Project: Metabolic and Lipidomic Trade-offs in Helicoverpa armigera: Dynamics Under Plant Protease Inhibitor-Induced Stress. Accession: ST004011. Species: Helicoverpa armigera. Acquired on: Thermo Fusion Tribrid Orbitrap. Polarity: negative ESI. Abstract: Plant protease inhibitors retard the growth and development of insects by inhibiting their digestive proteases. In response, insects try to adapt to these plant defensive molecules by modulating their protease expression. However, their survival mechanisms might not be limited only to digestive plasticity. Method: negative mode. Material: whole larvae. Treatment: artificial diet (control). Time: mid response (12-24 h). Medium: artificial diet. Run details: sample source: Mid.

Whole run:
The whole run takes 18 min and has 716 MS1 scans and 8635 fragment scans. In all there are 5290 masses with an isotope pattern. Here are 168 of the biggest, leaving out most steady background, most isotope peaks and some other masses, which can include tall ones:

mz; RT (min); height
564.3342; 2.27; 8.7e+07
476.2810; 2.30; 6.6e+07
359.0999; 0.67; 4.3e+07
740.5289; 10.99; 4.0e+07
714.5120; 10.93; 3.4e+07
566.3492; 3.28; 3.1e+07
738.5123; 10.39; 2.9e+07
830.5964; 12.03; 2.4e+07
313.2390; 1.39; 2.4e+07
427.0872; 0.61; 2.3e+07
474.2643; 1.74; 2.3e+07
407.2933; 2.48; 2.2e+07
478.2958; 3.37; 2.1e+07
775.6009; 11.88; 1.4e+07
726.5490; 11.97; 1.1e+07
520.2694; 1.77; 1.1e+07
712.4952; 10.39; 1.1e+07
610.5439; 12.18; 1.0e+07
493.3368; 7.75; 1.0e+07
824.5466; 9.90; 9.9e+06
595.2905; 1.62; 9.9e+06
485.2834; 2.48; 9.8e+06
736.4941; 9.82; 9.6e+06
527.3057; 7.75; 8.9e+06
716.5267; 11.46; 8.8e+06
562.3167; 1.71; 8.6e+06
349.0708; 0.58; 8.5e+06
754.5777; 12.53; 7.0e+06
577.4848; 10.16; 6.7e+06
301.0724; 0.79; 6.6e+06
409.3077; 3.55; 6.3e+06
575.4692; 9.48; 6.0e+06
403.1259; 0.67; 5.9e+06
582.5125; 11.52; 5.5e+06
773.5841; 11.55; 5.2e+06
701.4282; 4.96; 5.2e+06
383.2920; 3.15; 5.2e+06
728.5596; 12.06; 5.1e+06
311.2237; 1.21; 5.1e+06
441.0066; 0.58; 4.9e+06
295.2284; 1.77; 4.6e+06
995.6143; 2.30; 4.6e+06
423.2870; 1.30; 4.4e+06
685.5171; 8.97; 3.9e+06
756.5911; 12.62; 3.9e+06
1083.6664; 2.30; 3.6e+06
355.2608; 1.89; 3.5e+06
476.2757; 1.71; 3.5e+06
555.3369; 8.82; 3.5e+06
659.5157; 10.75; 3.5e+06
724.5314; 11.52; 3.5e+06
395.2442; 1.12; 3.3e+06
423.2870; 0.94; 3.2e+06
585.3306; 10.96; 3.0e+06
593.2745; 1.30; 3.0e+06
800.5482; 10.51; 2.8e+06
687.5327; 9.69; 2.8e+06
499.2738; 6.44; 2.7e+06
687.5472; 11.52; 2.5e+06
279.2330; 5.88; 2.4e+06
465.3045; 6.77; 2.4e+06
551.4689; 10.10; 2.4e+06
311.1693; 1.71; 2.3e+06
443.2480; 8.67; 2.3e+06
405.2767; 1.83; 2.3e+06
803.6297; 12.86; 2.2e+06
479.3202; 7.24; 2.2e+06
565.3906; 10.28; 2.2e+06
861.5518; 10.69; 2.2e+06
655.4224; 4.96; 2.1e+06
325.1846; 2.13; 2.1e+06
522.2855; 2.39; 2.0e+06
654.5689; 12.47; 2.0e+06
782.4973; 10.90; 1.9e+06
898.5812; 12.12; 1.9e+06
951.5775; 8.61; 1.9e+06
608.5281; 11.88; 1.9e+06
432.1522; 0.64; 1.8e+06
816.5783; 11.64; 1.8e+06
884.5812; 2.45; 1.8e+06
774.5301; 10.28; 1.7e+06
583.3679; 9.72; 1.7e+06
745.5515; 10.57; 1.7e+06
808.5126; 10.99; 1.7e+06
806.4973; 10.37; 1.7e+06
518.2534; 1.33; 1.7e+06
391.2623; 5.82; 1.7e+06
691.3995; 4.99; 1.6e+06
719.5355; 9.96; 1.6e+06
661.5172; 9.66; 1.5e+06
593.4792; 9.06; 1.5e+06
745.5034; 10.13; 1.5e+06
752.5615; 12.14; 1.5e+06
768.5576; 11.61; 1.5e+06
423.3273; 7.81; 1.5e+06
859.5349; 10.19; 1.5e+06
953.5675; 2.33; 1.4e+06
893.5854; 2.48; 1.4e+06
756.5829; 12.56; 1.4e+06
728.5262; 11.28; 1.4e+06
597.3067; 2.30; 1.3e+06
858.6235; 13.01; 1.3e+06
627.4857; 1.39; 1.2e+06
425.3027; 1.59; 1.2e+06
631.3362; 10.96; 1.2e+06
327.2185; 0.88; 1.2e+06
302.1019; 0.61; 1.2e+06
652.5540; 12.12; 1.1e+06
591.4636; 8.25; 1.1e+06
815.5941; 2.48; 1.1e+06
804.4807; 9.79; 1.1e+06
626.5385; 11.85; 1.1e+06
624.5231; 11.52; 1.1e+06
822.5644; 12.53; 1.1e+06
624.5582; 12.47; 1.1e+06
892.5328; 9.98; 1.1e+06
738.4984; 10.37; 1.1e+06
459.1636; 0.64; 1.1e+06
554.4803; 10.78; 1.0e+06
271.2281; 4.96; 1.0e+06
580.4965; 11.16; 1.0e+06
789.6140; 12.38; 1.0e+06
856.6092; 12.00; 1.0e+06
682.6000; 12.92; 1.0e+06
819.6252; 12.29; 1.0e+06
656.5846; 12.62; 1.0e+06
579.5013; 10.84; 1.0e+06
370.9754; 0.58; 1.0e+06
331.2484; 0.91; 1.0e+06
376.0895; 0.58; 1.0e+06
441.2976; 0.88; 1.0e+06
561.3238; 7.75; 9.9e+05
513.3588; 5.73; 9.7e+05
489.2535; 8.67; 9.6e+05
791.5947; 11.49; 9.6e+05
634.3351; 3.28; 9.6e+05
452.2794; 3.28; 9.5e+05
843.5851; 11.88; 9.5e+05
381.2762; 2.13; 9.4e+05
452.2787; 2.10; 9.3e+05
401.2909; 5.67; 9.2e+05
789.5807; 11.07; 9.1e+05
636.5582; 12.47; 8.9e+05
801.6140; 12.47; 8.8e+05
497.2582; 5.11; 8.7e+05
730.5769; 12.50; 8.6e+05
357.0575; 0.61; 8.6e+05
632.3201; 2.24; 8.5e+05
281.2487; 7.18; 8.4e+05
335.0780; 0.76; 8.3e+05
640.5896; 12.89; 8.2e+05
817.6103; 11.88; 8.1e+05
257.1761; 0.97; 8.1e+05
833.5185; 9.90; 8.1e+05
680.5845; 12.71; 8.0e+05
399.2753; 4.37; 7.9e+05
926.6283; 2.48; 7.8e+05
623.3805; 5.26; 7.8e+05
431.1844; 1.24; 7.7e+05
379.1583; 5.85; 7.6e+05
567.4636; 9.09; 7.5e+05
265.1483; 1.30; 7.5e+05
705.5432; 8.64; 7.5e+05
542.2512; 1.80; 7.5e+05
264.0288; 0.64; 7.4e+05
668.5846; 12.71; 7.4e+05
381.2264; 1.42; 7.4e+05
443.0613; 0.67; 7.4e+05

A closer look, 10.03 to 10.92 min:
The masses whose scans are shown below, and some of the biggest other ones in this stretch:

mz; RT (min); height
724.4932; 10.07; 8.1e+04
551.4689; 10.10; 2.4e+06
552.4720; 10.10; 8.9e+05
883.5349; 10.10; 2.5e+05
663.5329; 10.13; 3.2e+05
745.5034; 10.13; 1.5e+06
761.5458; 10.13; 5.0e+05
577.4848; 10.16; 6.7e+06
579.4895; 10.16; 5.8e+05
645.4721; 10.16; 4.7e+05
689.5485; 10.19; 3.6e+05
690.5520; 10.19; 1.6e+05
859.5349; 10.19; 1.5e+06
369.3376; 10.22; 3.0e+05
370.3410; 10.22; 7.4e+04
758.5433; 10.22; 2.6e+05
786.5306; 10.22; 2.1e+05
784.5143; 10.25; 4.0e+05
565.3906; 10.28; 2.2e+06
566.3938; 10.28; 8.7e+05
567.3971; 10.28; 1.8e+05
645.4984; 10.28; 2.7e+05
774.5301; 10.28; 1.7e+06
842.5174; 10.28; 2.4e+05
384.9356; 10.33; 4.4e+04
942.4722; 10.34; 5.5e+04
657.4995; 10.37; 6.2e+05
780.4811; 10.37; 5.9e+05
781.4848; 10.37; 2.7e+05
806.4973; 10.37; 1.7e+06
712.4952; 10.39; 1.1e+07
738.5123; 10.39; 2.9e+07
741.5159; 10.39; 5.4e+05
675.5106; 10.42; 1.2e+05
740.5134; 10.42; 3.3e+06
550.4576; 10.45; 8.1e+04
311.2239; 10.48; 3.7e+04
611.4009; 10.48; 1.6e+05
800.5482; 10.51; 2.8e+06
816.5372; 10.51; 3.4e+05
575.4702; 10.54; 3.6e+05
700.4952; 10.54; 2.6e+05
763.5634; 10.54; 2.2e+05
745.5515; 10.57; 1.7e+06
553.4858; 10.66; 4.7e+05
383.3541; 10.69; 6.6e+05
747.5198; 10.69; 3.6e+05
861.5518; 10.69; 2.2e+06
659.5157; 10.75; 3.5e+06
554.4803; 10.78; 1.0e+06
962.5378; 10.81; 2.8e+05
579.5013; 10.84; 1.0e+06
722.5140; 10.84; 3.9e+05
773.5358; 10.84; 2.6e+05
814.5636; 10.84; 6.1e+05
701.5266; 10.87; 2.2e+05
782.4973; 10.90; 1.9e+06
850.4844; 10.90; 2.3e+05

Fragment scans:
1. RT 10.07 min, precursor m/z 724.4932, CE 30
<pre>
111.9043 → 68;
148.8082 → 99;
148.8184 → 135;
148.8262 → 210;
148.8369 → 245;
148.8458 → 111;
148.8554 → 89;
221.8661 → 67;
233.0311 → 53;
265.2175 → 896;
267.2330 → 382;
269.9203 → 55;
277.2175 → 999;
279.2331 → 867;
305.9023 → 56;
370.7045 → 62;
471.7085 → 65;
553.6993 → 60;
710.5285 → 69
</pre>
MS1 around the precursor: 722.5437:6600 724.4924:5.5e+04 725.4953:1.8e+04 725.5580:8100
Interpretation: Likely formula C40H72NO8P ([M-H]-, ion C40H71NO8P-). A better scan would help confirm this.
Peak formulas, by exact mass:
  279.2331: C18H31O2-
  277.2175: C18H29O2-
  267.2330: C17H31O2-
  265.2175: C17H29O2-

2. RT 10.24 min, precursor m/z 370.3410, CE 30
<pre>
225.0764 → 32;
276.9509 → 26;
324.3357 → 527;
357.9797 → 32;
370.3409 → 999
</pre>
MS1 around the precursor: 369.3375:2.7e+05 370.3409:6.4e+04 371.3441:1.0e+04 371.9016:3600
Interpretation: The ion is C23H45O3-. The selected precursor is its M+1 isotope peak.

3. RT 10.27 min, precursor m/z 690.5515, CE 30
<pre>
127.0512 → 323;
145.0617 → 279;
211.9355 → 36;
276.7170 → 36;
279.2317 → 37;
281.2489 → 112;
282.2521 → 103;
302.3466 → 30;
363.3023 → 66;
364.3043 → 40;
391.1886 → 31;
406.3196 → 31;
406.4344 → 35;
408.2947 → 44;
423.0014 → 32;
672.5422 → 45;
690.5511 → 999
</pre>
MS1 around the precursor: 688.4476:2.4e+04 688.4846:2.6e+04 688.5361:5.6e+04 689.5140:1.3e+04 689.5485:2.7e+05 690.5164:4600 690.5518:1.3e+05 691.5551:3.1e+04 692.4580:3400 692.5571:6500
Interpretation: Likely formula C41H74N2O6 ([M-H]-, ion C41H73N2O6-). The selected precursor is its M+1 isotope peak.

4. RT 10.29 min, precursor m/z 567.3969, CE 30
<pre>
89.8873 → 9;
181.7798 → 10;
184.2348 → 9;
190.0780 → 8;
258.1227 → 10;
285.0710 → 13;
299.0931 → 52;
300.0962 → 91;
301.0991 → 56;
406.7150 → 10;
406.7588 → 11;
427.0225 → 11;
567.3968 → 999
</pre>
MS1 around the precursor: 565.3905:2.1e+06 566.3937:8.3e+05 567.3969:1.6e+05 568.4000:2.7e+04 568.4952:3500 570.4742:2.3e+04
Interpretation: Best ion formula, uncertain: C36H53O5-. The selected precursor is its M+2 isotope peak.

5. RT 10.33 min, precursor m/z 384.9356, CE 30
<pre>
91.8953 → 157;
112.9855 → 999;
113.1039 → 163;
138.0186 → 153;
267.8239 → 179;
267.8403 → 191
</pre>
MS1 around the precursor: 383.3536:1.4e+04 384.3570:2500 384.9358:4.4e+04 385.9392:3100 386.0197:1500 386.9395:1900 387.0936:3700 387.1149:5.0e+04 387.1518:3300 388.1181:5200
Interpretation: Reads as inorganic or metal-containing ion.

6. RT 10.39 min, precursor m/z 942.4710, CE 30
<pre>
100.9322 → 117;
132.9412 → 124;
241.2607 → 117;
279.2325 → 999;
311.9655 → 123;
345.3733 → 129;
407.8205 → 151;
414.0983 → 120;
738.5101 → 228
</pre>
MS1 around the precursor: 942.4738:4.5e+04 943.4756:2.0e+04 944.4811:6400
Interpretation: [M+HCOO]- of C45H71NO17; best candidate, uncertain: midecamycin acetate, CCC(=O)OC1CC(=O)OC(C)CC=CC=CC(OC(C)=O)C(C)CC(CC=O)C(OC2OC(C)C(OC3CC(C)(OC(C)=O)C(OC(=O)CC)C(C)O3)C(N(C)C)C2O)C1OC.
Candidates for C45H71NO17 [M+HCOO]-, with the chance of each:
  midecamycin acetate, CCC(=O)OC1CC(=O)OC(C)CC=CC=CC(OC(C)=O)C(C)CC(CC=O)C(OC2OC(C)C(OC3CC(C)(OC(C)=O)C(OC(=O)CC)C(C)O3)C(N(C)C)C2O)C1OC 53%
  something else 47%
Peak formulas, by exact mass:
  414.0983: C24H16NO6-
  279.2325: C18H31O2-

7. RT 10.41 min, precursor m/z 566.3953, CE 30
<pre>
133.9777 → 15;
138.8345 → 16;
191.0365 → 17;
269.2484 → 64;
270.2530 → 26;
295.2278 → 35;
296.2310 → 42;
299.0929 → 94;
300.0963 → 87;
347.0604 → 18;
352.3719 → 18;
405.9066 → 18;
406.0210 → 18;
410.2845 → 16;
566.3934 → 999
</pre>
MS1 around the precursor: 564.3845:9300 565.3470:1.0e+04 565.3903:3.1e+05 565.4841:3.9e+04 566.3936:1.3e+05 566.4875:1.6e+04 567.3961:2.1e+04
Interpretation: Best ion formula, uncertain: C36H53O5-. The selected precursor is its M+1 isotope peak.

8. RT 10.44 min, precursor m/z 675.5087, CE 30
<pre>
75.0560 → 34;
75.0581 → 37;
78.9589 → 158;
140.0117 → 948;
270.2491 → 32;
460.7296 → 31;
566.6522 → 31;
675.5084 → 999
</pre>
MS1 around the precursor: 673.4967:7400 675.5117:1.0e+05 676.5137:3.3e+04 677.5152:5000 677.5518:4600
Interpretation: Likely formula C36H73N2O7P ([M-H]-, ion C36H72N2O7P-).
Peak formulas, by exact mass:
  675.5084: precursor
  140.0117: C2H7NO4P-
  78.9589: O3P-

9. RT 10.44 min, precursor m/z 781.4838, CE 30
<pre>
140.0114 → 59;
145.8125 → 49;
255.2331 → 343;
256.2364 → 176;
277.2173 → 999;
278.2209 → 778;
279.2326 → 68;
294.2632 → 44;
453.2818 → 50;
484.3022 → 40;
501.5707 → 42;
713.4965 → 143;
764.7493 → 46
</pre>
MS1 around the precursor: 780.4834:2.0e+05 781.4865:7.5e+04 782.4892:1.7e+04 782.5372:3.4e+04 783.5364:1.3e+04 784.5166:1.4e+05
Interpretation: Best ion formula, uncertain: C40H75ClO10P-.
Peak formulas, by exact mass:
  279.2326: C18H31O2-
  277.2173: C18H29O2-
  255.2331: C16H31O2-

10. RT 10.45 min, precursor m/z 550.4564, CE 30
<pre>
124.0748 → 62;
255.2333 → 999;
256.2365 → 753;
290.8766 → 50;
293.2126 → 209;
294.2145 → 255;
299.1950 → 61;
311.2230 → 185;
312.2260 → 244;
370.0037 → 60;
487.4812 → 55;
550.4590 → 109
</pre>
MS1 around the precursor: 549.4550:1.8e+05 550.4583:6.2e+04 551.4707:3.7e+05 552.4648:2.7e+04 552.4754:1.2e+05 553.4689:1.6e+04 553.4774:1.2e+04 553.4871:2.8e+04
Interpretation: The ion is C34H61O5-. The selected precursor is its M+1 isotope peak.

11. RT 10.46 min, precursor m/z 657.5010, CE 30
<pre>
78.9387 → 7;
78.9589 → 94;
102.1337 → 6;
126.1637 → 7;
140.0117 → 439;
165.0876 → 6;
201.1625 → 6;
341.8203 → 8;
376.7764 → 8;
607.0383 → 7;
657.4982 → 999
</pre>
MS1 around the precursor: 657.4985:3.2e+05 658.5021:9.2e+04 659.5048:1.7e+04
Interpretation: Likely the lipid PE-Cer 34:2;O2 (C36H71N2O6P, [M-H]-). A better scan would help confirm this.
Peak formulas, by exact mass:
  657.4982: precursor
  140.0117: C2H7NO4P-
  78.9589: O3P-

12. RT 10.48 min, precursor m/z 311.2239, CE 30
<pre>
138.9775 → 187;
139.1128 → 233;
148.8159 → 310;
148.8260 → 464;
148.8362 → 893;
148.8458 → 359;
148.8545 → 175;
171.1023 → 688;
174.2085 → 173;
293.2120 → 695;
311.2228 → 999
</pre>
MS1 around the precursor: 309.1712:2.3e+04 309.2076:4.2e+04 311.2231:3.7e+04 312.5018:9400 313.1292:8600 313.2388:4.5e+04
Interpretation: The ion is C18H31O4-. Possibly formed in the source.

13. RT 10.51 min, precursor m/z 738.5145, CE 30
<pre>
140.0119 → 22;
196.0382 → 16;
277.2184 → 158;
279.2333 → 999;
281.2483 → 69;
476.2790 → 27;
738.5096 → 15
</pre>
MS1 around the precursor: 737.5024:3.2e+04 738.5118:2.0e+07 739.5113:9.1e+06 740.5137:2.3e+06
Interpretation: Ranked ion formulas (unconfirmed): C41H72NO10-, score 0.37; C48H68NO5-, score 0.12.

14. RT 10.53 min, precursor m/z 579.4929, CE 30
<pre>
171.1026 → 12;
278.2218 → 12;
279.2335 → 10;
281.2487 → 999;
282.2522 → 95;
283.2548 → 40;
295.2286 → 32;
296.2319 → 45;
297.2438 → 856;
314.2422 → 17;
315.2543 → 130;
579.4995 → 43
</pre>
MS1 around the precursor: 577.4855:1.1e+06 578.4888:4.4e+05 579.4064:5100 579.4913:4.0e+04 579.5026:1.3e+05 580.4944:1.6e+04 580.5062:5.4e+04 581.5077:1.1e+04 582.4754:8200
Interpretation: Best ion formula, uncertain: C36H65O5-. The selected precursor is its M+2 isotope peak. The spectrum may be mixed.

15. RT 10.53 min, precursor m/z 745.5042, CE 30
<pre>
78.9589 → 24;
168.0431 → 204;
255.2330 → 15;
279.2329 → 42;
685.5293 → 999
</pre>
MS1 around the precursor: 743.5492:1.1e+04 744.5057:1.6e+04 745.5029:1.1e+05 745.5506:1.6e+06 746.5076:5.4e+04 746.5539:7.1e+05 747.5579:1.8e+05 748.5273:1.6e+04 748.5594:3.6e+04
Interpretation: Best ion formula, uncertain: C40H74O10P-. Another ion of the same compound would help confirm this. The spectrum may be mixed.

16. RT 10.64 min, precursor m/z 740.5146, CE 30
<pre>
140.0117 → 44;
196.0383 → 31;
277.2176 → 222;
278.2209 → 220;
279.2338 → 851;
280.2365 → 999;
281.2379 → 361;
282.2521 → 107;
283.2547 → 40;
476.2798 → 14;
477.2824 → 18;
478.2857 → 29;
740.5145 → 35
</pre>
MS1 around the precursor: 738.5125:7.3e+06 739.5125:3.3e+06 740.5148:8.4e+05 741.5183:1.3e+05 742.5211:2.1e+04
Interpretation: The ion is C41H73NO8P-. The selected precursor is its M+2 isotope peak.

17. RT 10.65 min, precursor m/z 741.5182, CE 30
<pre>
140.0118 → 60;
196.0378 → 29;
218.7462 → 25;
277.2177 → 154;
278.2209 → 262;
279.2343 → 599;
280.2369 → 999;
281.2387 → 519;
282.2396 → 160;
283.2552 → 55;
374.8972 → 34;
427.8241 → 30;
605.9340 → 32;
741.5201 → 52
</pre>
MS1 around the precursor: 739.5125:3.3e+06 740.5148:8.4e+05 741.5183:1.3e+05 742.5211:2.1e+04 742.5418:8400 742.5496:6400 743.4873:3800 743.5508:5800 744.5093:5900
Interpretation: Best ion formula, uncertain: C38H75N2NaO8P-. Another ion of the same compound would help confirm this.
Peak formulas, by exact mass:
  741.5201: precursor
  279.2343: C18H31O2-
  277.2177: C18H29O2-

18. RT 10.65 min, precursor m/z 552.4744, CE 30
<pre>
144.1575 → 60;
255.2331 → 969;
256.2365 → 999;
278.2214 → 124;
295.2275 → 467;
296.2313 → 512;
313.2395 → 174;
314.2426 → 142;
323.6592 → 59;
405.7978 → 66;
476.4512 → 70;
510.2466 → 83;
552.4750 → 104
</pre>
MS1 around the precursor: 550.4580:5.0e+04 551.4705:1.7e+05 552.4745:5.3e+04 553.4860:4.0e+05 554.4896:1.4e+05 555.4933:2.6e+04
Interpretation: Best ion formula, uncertain: C34H63O5-. The selected precursor is its M+1 isotope peak.

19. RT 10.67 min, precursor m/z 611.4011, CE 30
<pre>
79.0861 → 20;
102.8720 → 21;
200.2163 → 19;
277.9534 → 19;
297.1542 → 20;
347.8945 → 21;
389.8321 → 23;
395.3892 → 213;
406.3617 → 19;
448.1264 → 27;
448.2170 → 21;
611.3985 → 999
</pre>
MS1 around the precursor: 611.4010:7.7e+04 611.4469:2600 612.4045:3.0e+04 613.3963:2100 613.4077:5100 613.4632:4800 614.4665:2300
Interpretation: Ranked ion formulas (unconfirmed): C34H61O5P2-, score 0.20.

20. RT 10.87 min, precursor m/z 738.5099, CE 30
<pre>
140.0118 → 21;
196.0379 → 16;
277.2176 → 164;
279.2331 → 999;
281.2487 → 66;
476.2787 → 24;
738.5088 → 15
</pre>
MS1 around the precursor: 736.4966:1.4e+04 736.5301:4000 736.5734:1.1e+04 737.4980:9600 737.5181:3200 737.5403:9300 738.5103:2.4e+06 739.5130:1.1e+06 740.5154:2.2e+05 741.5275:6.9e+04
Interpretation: Fragments are those of a phosphatidylethanolamine. Mass fits PE 18:2_18:2, C41H74NO8P, as [M-H]-.
Peak formulas, by exact mass:
  738.5088: precursor
  281.2487: C18H33O2-
  279.2331: C18H31O2-
  277.2176: C18H29O2-

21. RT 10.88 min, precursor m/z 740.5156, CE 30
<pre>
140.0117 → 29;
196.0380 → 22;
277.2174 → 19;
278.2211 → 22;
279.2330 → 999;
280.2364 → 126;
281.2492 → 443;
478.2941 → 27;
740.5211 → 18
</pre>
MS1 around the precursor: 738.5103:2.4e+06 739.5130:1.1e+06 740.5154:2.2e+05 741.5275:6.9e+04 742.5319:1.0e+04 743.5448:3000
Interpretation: Likely the lipid PE 36:4 (C41H74NO8P, [M-H]-). The selected precursor is its M+2 isotope peak.

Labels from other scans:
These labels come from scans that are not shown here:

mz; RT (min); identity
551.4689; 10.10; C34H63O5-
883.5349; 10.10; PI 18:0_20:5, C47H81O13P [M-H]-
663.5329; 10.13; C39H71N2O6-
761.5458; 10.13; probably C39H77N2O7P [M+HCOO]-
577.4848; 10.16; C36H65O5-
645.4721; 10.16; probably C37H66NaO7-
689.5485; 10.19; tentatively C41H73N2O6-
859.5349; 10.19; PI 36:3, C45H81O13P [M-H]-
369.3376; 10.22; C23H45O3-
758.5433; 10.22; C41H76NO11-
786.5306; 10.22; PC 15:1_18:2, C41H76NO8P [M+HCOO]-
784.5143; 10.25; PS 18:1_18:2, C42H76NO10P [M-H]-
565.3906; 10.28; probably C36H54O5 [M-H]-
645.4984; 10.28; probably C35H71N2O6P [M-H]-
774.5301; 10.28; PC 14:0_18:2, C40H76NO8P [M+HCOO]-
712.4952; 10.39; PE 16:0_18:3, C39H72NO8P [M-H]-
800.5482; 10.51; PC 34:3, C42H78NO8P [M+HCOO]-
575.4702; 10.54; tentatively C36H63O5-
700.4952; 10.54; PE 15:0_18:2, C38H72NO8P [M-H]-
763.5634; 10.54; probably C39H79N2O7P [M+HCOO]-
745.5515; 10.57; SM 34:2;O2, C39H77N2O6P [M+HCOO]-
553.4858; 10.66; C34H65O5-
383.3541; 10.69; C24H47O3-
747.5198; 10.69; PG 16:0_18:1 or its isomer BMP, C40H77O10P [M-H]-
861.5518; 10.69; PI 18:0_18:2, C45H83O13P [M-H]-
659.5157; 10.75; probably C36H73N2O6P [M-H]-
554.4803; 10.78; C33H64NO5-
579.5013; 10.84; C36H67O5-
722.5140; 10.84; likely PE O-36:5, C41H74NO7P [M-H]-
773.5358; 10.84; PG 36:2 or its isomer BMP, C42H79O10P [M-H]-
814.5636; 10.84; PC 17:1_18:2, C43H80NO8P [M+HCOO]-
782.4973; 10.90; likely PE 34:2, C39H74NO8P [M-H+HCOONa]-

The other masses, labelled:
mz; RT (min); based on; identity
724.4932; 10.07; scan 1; probably C40H72NO8P [M-H]-
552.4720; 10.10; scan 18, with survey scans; probably an isotope peak of 551.4689
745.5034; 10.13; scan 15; tentatively C40H74O10P- (the spectrum may be mixed)
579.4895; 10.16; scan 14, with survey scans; probably an isotope peak of 577.4848
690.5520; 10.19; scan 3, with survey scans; probably an isotope peak of 689.5485
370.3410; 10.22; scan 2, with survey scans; probably an isotope peak of 369.3376
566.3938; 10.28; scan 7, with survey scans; probably an isotope peak of 565.3906
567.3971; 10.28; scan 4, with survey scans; probably an isotope peak of 565.3906
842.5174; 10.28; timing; probably [M+HCOO+HCOONa]- of the molecule that gives 774.5301 (PC 14:0_18:2)
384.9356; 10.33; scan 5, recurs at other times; probably an inorganic or metal-containing ion (perhaps background, or a peak's tail)
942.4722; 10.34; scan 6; tentatively midecamycin acetate, C45H71NO17 [M+HCOO]-
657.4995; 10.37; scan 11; likely PE-Cer 34:2;O2, C36H71N2O6P [M-H]-
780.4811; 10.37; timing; probably [M-H+HCOONa]- of the molecule that gives 712.4952 (PE 16:0_18:3)
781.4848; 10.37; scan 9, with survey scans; probably an isotope peak of 780.4811, and not the ion that its scan alone suggests
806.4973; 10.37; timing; probably [M-H+HCOONa]- of the molecule that gives 738.5123 (PE 18:2_18:2)
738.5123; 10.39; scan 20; PE 18:2_18:2, C41H74NO8P [M-H]-
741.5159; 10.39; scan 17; tentatively C38H75N2NaO8P-
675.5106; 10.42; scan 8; probably C36H73N2O7P [M-H]-
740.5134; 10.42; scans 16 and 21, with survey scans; probably an isotope peak of 738.5123
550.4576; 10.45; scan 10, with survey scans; probably an isotope peak of 549.4543
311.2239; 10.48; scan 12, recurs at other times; probably C18H31O4- (perhaps background, or a peak's tail)
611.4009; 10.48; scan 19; no label
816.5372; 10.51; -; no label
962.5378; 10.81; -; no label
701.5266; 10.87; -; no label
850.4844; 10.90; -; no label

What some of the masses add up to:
- At 10.28 min, 2 masses probably come from one molecule, PC 14:0_18:2 (C40H76NO8P): 774.5301 [M+HCOO]- and 842.5174 [M+HCOO+HCOONa]-.
- At 10.39 min, 2 masses probably come from one molecule, PE 18:2_18:2 (C41H74NO8P): 738.5123 [M-H]- and 806.4973 [M-H+HCOONa]-.
- At 10.39 min, 2 masses probably come from one molecule, PE 16:0_18:3 (C39H72NO8P): 712.4952 [M-H]- and 780.4811 [M-H+HCOONa]-.